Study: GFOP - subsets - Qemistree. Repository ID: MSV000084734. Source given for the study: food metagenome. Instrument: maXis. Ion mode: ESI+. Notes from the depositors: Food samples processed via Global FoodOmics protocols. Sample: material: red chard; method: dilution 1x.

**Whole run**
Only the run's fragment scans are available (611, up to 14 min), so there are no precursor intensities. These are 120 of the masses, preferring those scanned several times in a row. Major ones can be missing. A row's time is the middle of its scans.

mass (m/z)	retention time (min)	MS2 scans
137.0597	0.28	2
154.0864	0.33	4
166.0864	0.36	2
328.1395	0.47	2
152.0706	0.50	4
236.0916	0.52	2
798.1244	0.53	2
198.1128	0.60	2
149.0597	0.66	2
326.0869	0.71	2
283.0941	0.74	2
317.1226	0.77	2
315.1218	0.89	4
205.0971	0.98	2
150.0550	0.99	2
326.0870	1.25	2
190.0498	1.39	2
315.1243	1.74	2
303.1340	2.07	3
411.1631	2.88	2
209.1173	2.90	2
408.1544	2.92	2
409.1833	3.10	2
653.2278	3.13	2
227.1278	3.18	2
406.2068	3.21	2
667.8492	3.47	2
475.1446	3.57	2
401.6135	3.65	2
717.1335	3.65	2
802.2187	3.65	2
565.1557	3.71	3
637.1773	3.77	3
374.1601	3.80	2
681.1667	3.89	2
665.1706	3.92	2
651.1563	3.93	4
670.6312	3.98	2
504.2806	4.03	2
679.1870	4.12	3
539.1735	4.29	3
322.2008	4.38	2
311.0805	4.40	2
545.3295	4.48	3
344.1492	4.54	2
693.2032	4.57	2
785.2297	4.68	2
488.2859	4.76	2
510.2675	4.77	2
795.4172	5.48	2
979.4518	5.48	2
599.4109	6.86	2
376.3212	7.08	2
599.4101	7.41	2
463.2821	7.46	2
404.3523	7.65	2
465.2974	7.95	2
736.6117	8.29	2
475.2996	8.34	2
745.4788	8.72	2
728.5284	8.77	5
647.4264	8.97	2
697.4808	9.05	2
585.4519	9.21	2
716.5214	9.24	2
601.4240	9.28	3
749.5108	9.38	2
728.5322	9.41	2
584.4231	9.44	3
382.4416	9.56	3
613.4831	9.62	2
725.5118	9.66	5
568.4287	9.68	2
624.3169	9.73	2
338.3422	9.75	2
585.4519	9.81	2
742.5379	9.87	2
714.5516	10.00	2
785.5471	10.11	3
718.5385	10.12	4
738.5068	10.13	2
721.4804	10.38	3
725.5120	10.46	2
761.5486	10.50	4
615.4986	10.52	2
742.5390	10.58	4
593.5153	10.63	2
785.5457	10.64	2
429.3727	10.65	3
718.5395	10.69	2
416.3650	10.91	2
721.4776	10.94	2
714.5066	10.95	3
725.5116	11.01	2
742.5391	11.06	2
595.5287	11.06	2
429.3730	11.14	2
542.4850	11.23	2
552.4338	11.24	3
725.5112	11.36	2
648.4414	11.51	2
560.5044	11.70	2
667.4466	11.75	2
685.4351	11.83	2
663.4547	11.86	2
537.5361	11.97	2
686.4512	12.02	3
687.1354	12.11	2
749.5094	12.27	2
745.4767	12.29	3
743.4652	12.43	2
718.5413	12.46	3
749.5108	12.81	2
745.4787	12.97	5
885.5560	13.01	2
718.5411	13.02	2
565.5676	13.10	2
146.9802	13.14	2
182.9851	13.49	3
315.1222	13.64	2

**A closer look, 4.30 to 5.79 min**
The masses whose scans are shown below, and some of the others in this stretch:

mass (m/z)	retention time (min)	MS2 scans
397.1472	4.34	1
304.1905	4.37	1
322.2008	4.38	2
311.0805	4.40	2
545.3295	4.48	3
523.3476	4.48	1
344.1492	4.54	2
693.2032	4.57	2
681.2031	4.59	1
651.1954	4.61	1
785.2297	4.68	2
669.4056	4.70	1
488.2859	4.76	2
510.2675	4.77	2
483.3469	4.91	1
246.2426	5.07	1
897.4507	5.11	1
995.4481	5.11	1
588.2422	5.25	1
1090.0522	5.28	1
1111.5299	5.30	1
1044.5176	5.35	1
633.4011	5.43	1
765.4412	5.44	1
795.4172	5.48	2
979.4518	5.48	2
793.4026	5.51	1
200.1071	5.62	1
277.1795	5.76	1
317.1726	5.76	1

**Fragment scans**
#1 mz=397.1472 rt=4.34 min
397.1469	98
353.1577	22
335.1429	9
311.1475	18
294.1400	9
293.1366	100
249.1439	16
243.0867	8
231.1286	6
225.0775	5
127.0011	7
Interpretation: C17H26NaO9+; most likely C17H26O9 as [M+Na]+. No structure assigned. Estimated probability 0.98.
Assigned peaks: 127.0011 C3H4NaO4+; 243.0867 C11H15O6+; 293.1366 C14H22NaO5+; 311.1475 C14H24NaO6+ loss of C3H2O3; 353.1577 C16H26NaO7+ loss of CO2; 397.1469 C17H26NaO9+ (precursor)
Chance of each structure for C17H26O9 [M+Na]+: CC(CC=CCC(C)C(CC(=O)O)OC(=O)CC(=O)O)C(O)CC(=O)O: 0.50; none of these: 0.50

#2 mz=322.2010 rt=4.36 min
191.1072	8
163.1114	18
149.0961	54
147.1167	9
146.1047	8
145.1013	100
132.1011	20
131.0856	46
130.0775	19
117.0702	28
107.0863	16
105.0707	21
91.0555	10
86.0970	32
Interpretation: Composition C18H28NO4+; not identified further. Estimated probability 1.00. Class: Carboxylic acids and derivatives.
Assigned peaks: 86.0970 C5H12N+; 105.0707 C8H9+; 107.0863 C8H11+; 117.0702 C9H9+; 130.0775 C10H10+•; 131.0856 C10H11+; 132.1011 C6H14NO2+; 145.1013 C11H13+; 147.1167 C11H15+; 149.0961 C10H13O+; 163.1114 C11H15O+; 191.1072 C12H15O2+
Chance of each structure for C18H27NO4 [M+H]+: CFA-L-isoleucine, CCC1C=C(C(=O)NC(C(=O)O)C(C)CC)C2CCC(=O)C2C1: 0.07; C=CC=CCC1C(=O)CCC1CC(=O)NC(C(=O)O)C(C)CC (in silico): 0.03; none of these: 0.90

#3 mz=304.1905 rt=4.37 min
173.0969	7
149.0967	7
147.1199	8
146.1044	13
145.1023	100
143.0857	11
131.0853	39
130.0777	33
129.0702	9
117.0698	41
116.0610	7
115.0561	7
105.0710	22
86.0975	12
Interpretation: Tentative composition C18H26NO3+.

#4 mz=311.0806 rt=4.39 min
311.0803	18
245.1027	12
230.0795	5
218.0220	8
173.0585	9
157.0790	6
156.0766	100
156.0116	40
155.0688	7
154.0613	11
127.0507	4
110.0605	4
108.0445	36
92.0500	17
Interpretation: Likely Sulfadimethoxine, COc1cc(NS(=O)(=O)c2ccc(N)cc2)nc(OC)n1 (C12H14N4O4S, [M+H]+). Estimated probability 0.79.
Assigned peaks: 92.0500 C6H6N+ from *c1ccc(N)cc1; 108.0445 C6H6NO+; 154.0613 C6H8N3O2+ from *Nc1cc(OC)nc(OC)n1; 156.0116 C6H6NO2S+ from *S(=O)(=O)c1ccc(N)cc1; 156.0766 C6H10N3O2+ from *Nc1cc(OC)nc(OC)n1; 245.1027 C12H13N4O2+ loss of H2O2S; 311.0803 C12H15N4O4S+ (precursor)
Chance of each structure for C12H14N4O4S [M+H]+: Sulfadimethoxine, COc1cc(NS(=O)(=O)c2ccc(N)cc2)nc(OC)n1: 0.79; sulphamoprine, COc1cc(OC)nc(NS(=O)(=O)c2ccc(N)cc2)n1: 0.09; Sulfadoxine, COc1ncnc(NS(=O)(=O)c2ccc(N)cc2)c1OC: 0.05; none of these: 0.07

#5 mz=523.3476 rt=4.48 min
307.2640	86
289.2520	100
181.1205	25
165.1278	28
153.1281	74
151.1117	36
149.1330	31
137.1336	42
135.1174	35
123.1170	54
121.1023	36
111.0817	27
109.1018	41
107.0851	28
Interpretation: Fragments with one fitting formula: 165.1278 C11H17O+, 153.1281 C10H17O+, 151.1117 C10H15O+, 149.1330 C11H17+, 135.1174 C10H15+, 123.1170 C9H15+, 109.1018 C8H13+, 107.0851 C8H11+. No formula scored well. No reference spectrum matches.

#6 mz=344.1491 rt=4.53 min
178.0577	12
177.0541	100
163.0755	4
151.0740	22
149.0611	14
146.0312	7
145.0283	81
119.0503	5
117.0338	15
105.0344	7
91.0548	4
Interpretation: Neutral formula C19H21NO5 ([M+H]+); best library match n-feruloyl-3-methoxytyramine, SMILES COc1cc(C=CC(O)=NCCc2ccc(O)c(OC)c2)ccc1O. Class: Phenylpropanoids and polyketides > Cinnamic acids and derivatives.
Assigned peaks: 117.0338 C8H5O+; 145.0283 C9H5O2+; 177.0541 C10H9O3+

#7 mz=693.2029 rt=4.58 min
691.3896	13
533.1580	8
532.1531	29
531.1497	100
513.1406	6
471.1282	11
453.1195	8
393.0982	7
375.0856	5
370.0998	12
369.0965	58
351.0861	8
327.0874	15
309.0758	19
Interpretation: C32H37O17+; most likely C32H36O17 as [M+H]+. No structure assigned. Estimated probability 0.96. Class: Flavonoids.
Assigned peaks: 309.0758 C18H13O5+; 327.0874 C18H15O6+; 351.0861 C20H15O6+; 369.0965 C20H17O7+; 375.0856 C22H15O6+; 393.0982 C22H17O7+; 453.1195 C24H21O9+; 471.1282 C24H23O10+; 513.1406 C26H25O11+; 531.1497 C26H27O12+

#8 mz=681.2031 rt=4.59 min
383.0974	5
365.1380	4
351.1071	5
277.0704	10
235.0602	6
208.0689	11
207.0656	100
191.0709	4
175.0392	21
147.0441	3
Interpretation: Tentative composition C31H37O17+. Estimated probability 0.81.
Assigned peaks: 175.0392 C10H7O3+; 207.0656 C11H11O4+; 235.0602 C12H11O5+; 277.0704 C14H13O6+; 351.1071 C17H19O8+; 365.1380 C22H21O5+; 383.0974 C17H19O10+

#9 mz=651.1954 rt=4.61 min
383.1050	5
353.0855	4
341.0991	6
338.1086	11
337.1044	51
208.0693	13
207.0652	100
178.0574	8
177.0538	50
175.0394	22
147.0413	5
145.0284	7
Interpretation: C30H35O16+; most likely C30H34O16 as [M+H]+. No structure assigned. Estimated probability 0.84.
Assigned peaks: 145.0284 C9H5O2+; 175.0394 C10H7O3+; 177.0538 C10H9O3+; 207.0652 C11H11O4+; 353.0855 C16H17O9+

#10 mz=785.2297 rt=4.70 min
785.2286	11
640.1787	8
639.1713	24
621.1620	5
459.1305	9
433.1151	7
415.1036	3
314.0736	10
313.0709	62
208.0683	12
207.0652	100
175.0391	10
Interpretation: C38H41O18+; most likely C38H40O18 as [M+H]+. No structure assigned. Estimated probability 0.97.
Assigned peaks: 175.0391 C10H7O3+; 207.0652 C11H11O4+; 313.0709 C17H13O6+; 459.1305 C23H23O10+; 621.1620 C32H29O13+; 639.1713 C32H31O14+; 785.2286 C38H41O18+ (precursor)

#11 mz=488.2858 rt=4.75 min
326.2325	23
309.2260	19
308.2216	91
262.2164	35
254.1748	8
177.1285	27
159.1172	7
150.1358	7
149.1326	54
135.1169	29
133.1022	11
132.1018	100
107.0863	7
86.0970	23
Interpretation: C24H42NO9+; most likely C24H41NO9 as [M+H]+. No structure assigned. Estimated probability 0.80. Class: Carboxylic acids and derivatives.
Assigned peaks: 86.0970 C5H12N+; 107.0863 C8H11+; 132.1018 C6H14NO2+; 135.1169 C10H15+; 149.1326 C11H17+; 159.1172 C12H15+; 254.1748 C14H24NO3+; 262.2164 C17H28NO+; 308.2216 C18H30NO3+; 326.2325 C18H32NO4+

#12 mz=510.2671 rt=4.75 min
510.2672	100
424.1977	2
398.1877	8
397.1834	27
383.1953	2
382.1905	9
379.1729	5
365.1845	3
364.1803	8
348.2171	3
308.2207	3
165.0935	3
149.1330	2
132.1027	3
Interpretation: Appears at about the same time as scan 11, and together they fit one molecule, C24H41NO9, as [M+H]+ there and [M+Na]+ here. The ion is then C24H41NNaO9+.
Assigned peaks: 132.1027 C6H14NO2+; 149.1330 C11H17+; 308.2207 C16H31NNaO3+; 348.2171 C20H30NO4+; 379.1729 C18H28NaO7+; 397.1834 C18H30NaO8+; 510.2672 C24H41NNaO9+ (precursor)

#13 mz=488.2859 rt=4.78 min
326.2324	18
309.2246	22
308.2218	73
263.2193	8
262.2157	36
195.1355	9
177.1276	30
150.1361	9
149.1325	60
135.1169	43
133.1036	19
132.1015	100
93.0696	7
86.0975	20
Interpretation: C24H42NO9+; most likely C24H41NO9 as [M+H]+. No structure assigned. Estimated probability 0.79. Class: Carboxylic acids and derivatives.
Assigned peaks: 93.0696 C7H9+; 132.1015 C6H14NO2+; 135.1169 C10H15+; 149.1325 C11H17+; 177.1276 C12H17O+; 262.2157 C17H28NO+; 308.2218 C18H30NO3+; 326.2324 C18H32NO4+

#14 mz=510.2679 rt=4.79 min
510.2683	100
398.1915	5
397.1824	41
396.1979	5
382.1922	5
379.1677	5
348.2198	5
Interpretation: Comes out with scan 11, and together they fit one molecule, C24H41NO9, as [M+H]+ there and [M+Na]+ here. The ion is then C24H41NNaO9+.
Assigned peaks: 396.1979 C18H31NNaO7+; 397.1824 C18H30NaO8+; 510.2683 C24H41NNaO9+ (precursor)

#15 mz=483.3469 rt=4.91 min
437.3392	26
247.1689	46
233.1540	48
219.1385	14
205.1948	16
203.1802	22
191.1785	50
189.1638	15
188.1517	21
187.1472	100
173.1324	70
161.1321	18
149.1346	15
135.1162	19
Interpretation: Composition C31H47O4+; not identified further. Estimated probability 1.00. Class: Prenol lipids.
Assigned peaks: 135.1162 C10H15+; 161.1321 C12H17+; 173.1324 C13H17+; 189.1638 C14H21+; 203.1802 C15H23+; 205.1948 C15H25+; 219.1385 C14H19O2+; 233.1540 C15H21O2+; 247.1689 C16H23O2+

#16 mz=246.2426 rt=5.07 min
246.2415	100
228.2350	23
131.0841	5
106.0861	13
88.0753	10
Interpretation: Composition C14H32NO2+; not identified further. A better scan would help confirm this.

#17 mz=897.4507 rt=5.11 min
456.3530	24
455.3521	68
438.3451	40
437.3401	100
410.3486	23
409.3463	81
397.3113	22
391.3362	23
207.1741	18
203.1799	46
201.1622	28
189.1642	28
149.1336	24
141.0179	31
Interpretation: Tentative composition C45H69O18+. Estimated probability 0.87. Class: Prenol lipids.
Assigned peaks: 141.0179 C6H5O4+; 189.1642 C14H21+; 203.1799 C15H23+; 207.1741 C14H23O+; 391.3362 C29H43+; 397.3113 C27H41O2+; 409.3463 C29H45O+; 437.3401 C30H45O2+; 455.3521 C30H47O3+

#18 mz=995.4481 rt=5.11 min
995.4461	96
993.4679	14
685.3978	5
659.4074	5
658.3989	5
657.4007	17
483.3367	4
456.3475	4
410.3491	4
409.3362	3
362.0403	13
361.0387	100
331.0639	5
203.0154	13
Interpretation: Tentatively CC1(C)CCC2(C(=O)OC3OC(CO)C(O)C(O)C3O)CCC3(C)C(=CCC4C5(C)CCC(OC6OC(C(=O)O)C(O)C(OC(OCC(=O)O)C(O)C(=O)O)C6O)C(C)(CO)C5CCC43C)C2C1 or a related isomer (C47H72O21, [M+Na]+). Estimated probability 0.51.
Assigned peaks: 203.0154 C5H8NaO7+; 331.0639 C11H16NaO10+; 361.0387 C11H14NaO12+; 657.4007 C38H57O9+; 995.4461 C47H72NaO21+ (precursor)
Chance of each structure for C47H72O21 [M+Na]+: CC1(C)CCC2(C(=O)OC3OC(CO)C(O)C(O)C3O)CCC3(C)C(=CCC4C5(C)CCC(OC6OC(C(=O)O)C(O)C(OC(OCC(=O)O)C(O)C(=O)O)C6O)C(C)(CO)C5CCC43C)C2C1: 0.28; none of these: 0.72

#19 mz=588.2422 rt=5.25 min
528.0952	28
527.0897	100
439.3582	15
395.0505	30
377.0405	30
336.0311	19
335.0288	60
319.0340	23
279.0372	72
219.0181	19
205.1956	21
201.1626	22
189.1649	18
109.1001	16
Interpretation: No formula scored well. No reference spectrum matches.

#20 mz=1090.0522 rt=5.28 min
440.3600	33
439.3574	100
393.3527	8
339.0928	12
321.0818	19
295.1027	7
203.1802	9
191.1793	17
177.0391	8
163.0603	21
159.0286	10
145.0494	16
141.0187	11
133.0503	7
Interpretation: Fragments with one fitting formula: 163.0603 C6H11O5+, 141.0187 C6H5O4+. Possible markers: 163.0603 (hexose oxonium). No formula scored well. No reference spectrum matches.

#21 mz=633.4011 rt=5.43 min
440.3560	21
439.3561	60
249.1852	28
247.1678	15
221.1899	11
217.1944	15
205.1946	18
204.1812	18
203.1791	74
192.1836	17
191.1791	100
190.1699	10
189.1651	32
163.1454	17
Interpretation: Likely Calenduloside E, CC1(C)CCC2(C(=O)O)CCC3(C)C(=CCC4C5(C)CCC(OC6OC(C(=O)O)C(O)C(O)C6O)C(C)(C)C5CCC43C)C2C1 or a close isomer (C36H56O9, [M+H]+). Estimated probability 0.79. Class: Prenol lipids.
Assigned peaks: 191.1791 C14H23+; 203.1791 C15H23+; 205.1946 C15H25+; 217.1944 C16H25+; 221.1899 C15H25O+; 249.1852 C16H25O2+; 439.3561 C30H47O2+

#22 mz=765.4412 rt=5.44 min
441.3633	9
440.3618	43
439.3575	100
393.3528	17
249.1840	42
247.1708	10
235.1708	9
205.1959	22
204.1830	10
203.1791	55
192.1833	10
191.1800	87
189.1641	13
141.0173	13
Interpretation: C41H65O13+; most likely C41H64O13 as [M+H]+. No structure assigned. Estimated probability 0.98. Class: Prenol lipids.
Assigned peaks: 141.0173 C6H5O4+; 189.1641 C14H21+; 191.1800 C14H23+; 203.1791 C15H23+; 205.1959 C15H25+; 249.1840 C16H25O2+; 393.3528 C29H45+; 439.3575 C30H47O2+
Chance of each structure for C41H64O13 [M+H]+: Momordin Ic, CC1(C)CCC2(C(=O)O)CCC3(C)C(=CCC4C5(C)CCC(OC6OC(C(=O)O)C(O)C(OC7OCC(O)C(O)C7O)C6O)C(C)(C)C5CCC43C)C2C1: 0.26; Narcissiflorine, CC1(C)CCC2(C(=O)O)CCC3(C)C(=CCC4C5(C)CCC(OC6OC(C(=O)O)C(OC7OC(CO)C(O)C7O)C(O)C6O)C(C)(C)C5CCC43C)C2C1: 0.22; CC1(C)CCC2(C(=O)O)CCC3(C)C(=CCC4C5(C)CCC(OC6OC(C(=O)O)C(O)C(O)C6OC6OCC(O)C(O)C6O)C(C)(C)C5CCC43C)C2C1: 0.05; none of these: 0.47

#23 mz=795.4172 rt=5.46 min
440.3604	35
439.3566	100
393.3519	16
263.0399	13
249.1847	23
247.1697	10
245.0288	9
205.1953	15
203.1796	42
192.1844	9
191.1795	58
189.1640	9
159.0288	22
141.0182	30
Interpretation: Tentatively Betavulgaroside IV, CC1(C)CCC2(C(=O)O)CCC3(C)C(=CCC4C5(C)CCC(OC6OC(C(=O)O)C(O)C(OC(OCC(=O)O)C(O)C(=O)O)C6O)C(C)(C)C5CCC43C)C2C1 or a related isomer (C41H62O15, [M+H]+). Estimated probability 0.51.
Assigned peaks: 141.0182 C6H5O4+; 159.0288 C6H7O5+; 189.1640 C14H21+; 191.1795 C14H23+; 203.1796 C15H23+; 205.1953 C15H25+; 245.0288 C9H9O8+; 247.1697 C16H23O2+; 249.1847 C16H25O2+; 263.0399 C9H11O9+; 393.3519 C29H45+; 439.3566 C30H47O2+

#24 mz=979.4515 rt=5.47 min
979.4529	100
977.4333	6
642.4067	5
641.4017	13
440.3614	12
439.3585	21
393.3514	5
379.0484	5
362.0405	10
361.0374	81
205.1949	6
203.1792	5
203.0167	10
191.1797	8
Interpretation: Likely Betavulgaroside III, CC1(C)CCC2(C(=O)OC3OC(CO)C(O)C(O)C3O)CCC3(C)C(=CCC4C5(C)CCC(OC6OC(C(=O)O)C(O)C(OC(OCC(=O)O)C(O)C(=O)O)C6O)C(C)(C)C5CCC43C)C2C1 or a close isomer (C47H72O20, [M+Na]+). Estimated probability 0.75.
Assigned peaks: 191.1797 C14H23+; 203.0167 C5H8NaO7+; 203.1792 C15H23+; 205.1949 C15H25+; 361.0374 C11H14NaO12+; 379.0484 C11H16NaO13+; 393.3514 C29H45+; 439.3585 C30H47O2+; 440.3614 C28H49NaO2+•; 641.4017 C36H58NaO8+; 979.4529 C47H72NaO20+ (precursor)

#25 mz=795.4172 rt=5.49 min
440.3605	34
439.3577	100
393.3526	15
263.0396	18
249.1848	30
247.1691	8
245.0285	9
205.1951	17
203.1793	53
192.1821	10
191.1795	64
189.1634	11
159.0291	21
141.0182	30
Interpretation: Tentatively Betavulgaroside IV, CC1(C)CCC2(C(=O)O)CCC3(C)C(=CCC4C5(C)CCC(OC6OC(C(=O)O)C(O)C(OC(OCC(=O)O)C(O)C(=O)O)C6O)C(C)(C)C5CCC43C)C2C1 or a related isomer (C41H62O15, [M+H]+). Estimated probability 0.51.
Assigned peaks: 141.0182 C6H5O4+; 159.0291 C6H7O5+; 189.1634 C14H21+; 191.1795 C14H23+; 203.1793 C15H23+; 205.1951 C15H25+; 245.0285 C9H9O8+; 247.1691 C16H23O2+; 249.1848 C16H25O2+; 263.0396 C9H11O9+; 393.3526 C29H45+; 439.3577 C30H47O2+

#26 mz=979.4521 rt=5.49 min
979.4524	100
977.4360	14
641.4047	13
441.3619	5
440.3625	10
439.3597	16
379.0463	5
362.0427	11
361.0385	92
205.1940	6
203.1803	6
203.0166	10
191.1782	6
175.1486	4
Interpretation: Likely Betavulgaroside III, CC1(C)CCC2(C(=O)OC3OC(CO)C(O)C(O)C3O)CCC3(C)C(=CCC4C5(C)CCC(OC6OC(C(=O)O)C(O)C(OC(OCC(=O)O)C(O)C(=O)O)C6O)C(C)(C)C5CCC43C)C2C1 or a close isomer (C47H72O20, [M+Na]+). Estimated probability 0.76.
Assigned peaks: 175.1486 C13H19+; 203.0166 C5H8NaO7+; 203.1803 C15H23+; 361.0385 C11H14NaO12+; 379.0463 C20H11O8+; 440.3625 C28H49NaO2+•; 979.4524 C47H72NaO20+ (precursor)

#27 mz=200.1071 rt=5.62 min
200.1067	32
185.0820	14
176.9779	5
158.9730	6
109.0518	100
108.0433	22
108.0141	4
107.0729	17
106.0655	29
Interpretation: C13H14NO+; most likely C13H13NO as [M+H]+. No structure assigned. Estimated probability 0.99. Class: Benzene and substituted derivatives.
Assigned peaks: 106.0655 C7H8N+ loss of C6H6O; 107.0729 C7H9N+•; 109.0518 C6H7NO+•; 200.1067 C13H14NO+ (precursor)

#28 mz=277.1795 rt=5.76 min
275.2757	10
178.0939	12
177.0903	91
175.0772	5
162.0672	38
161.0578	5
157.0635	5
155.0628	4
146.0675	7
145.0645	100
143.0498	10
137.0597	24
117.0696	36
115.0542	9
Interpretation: C17H26O4, seen as [M+H-H2O]+. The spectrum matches 6-Gingerol, CCCCCC(O)CC(=O)CCc1ccc(O)c(OC)c1 (MSI level 2).
Assigned peaks: 115.0542 C9H7+; 117.0696 C9H9+; 137.0597 C8H9O2+; 143.0498 C10H7O+; 145.0645 C10H9O+; 162.0672 C10H10O2+•; 177.0903 C11H13O2+

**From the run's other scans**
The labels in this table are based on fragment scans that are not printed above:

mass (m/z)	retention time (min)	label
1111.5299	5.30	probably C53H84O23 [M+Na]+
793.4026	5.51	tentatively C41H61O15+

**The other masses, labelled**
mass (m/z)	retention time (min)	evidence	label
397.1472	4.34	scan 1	probably C17H26O9 [M+Na]+
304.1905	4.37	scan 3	tentatively C18H26NO3+
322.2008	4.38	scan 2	C18H28NO4+
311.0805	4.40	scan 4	likely Sulfadimethoxine, C12H14N4O4S [M+H]+, often an added standard
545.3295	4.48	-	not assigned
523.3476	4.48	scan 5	not assigned
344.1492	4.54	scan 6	putatively n-feruloyl-3-methoxytyramine, C19H21NO5 [M+H]+
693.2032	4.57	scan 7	probably C32H36O17 [M+H]+
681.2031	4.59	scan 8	tentatively C31H37O17+
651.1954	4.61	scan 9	probably C30H34O16 [M+H]+
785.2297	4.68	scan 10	probably C38H40O18 [M+H]+
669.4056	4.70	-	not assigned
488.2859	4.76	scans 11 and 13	probably C24H41NO9 [M+H]+
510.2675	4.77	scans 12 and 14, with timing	probably [M+Na]+ of the molecule that gives 488.2859 (C24H41NO9)
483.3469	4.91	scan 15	C31H47O4+
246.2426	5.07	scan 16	probably C14H32NO2+
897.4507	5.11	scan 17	tentatively C45H69O18+
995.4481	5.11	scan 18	tentatively CC1(C)CCC2(C(=O)OC3OC(CO)C(O)C(O)C3O)CCC3(C)C(=CCC4C5(C)CCC(OC6OC(C(=O)O)C(O)C(OC(OCC(=O)O)C(O)C(=O)O)C6O)C(C)(CO)C5CCC43C)C2C1 or an isomer, C47H72O21 [M+Na]+
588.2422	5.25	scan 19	not assigned
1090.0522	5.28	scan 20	not assigned
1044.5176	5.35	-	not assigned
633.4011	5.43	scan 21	likely Calenduloside E or an isomer, C36H56O9 [M+H]+
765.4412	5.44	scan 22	probably C41H64O13 [M+H]+
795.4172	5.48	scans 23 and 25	tentatively Betavulgaroside IV or an isomer, C41H62O15 [M+H]+
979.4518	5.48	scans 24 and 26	likely Betavulgaroside III or an isomer, C47H72O20 [M+Na]+
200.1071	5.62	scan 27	probably C13H13NO [M+H]+
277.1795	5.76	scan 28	putatively 6-Gingerol, C17H26O4 [M+H-H2O]+
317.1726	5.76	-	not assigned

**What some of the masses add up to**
- At 4.76 min, 2 masses probably come from one molecule, C24H41NO9: 488.2859 [M+H]+ and 510.2675 [M+Na]+.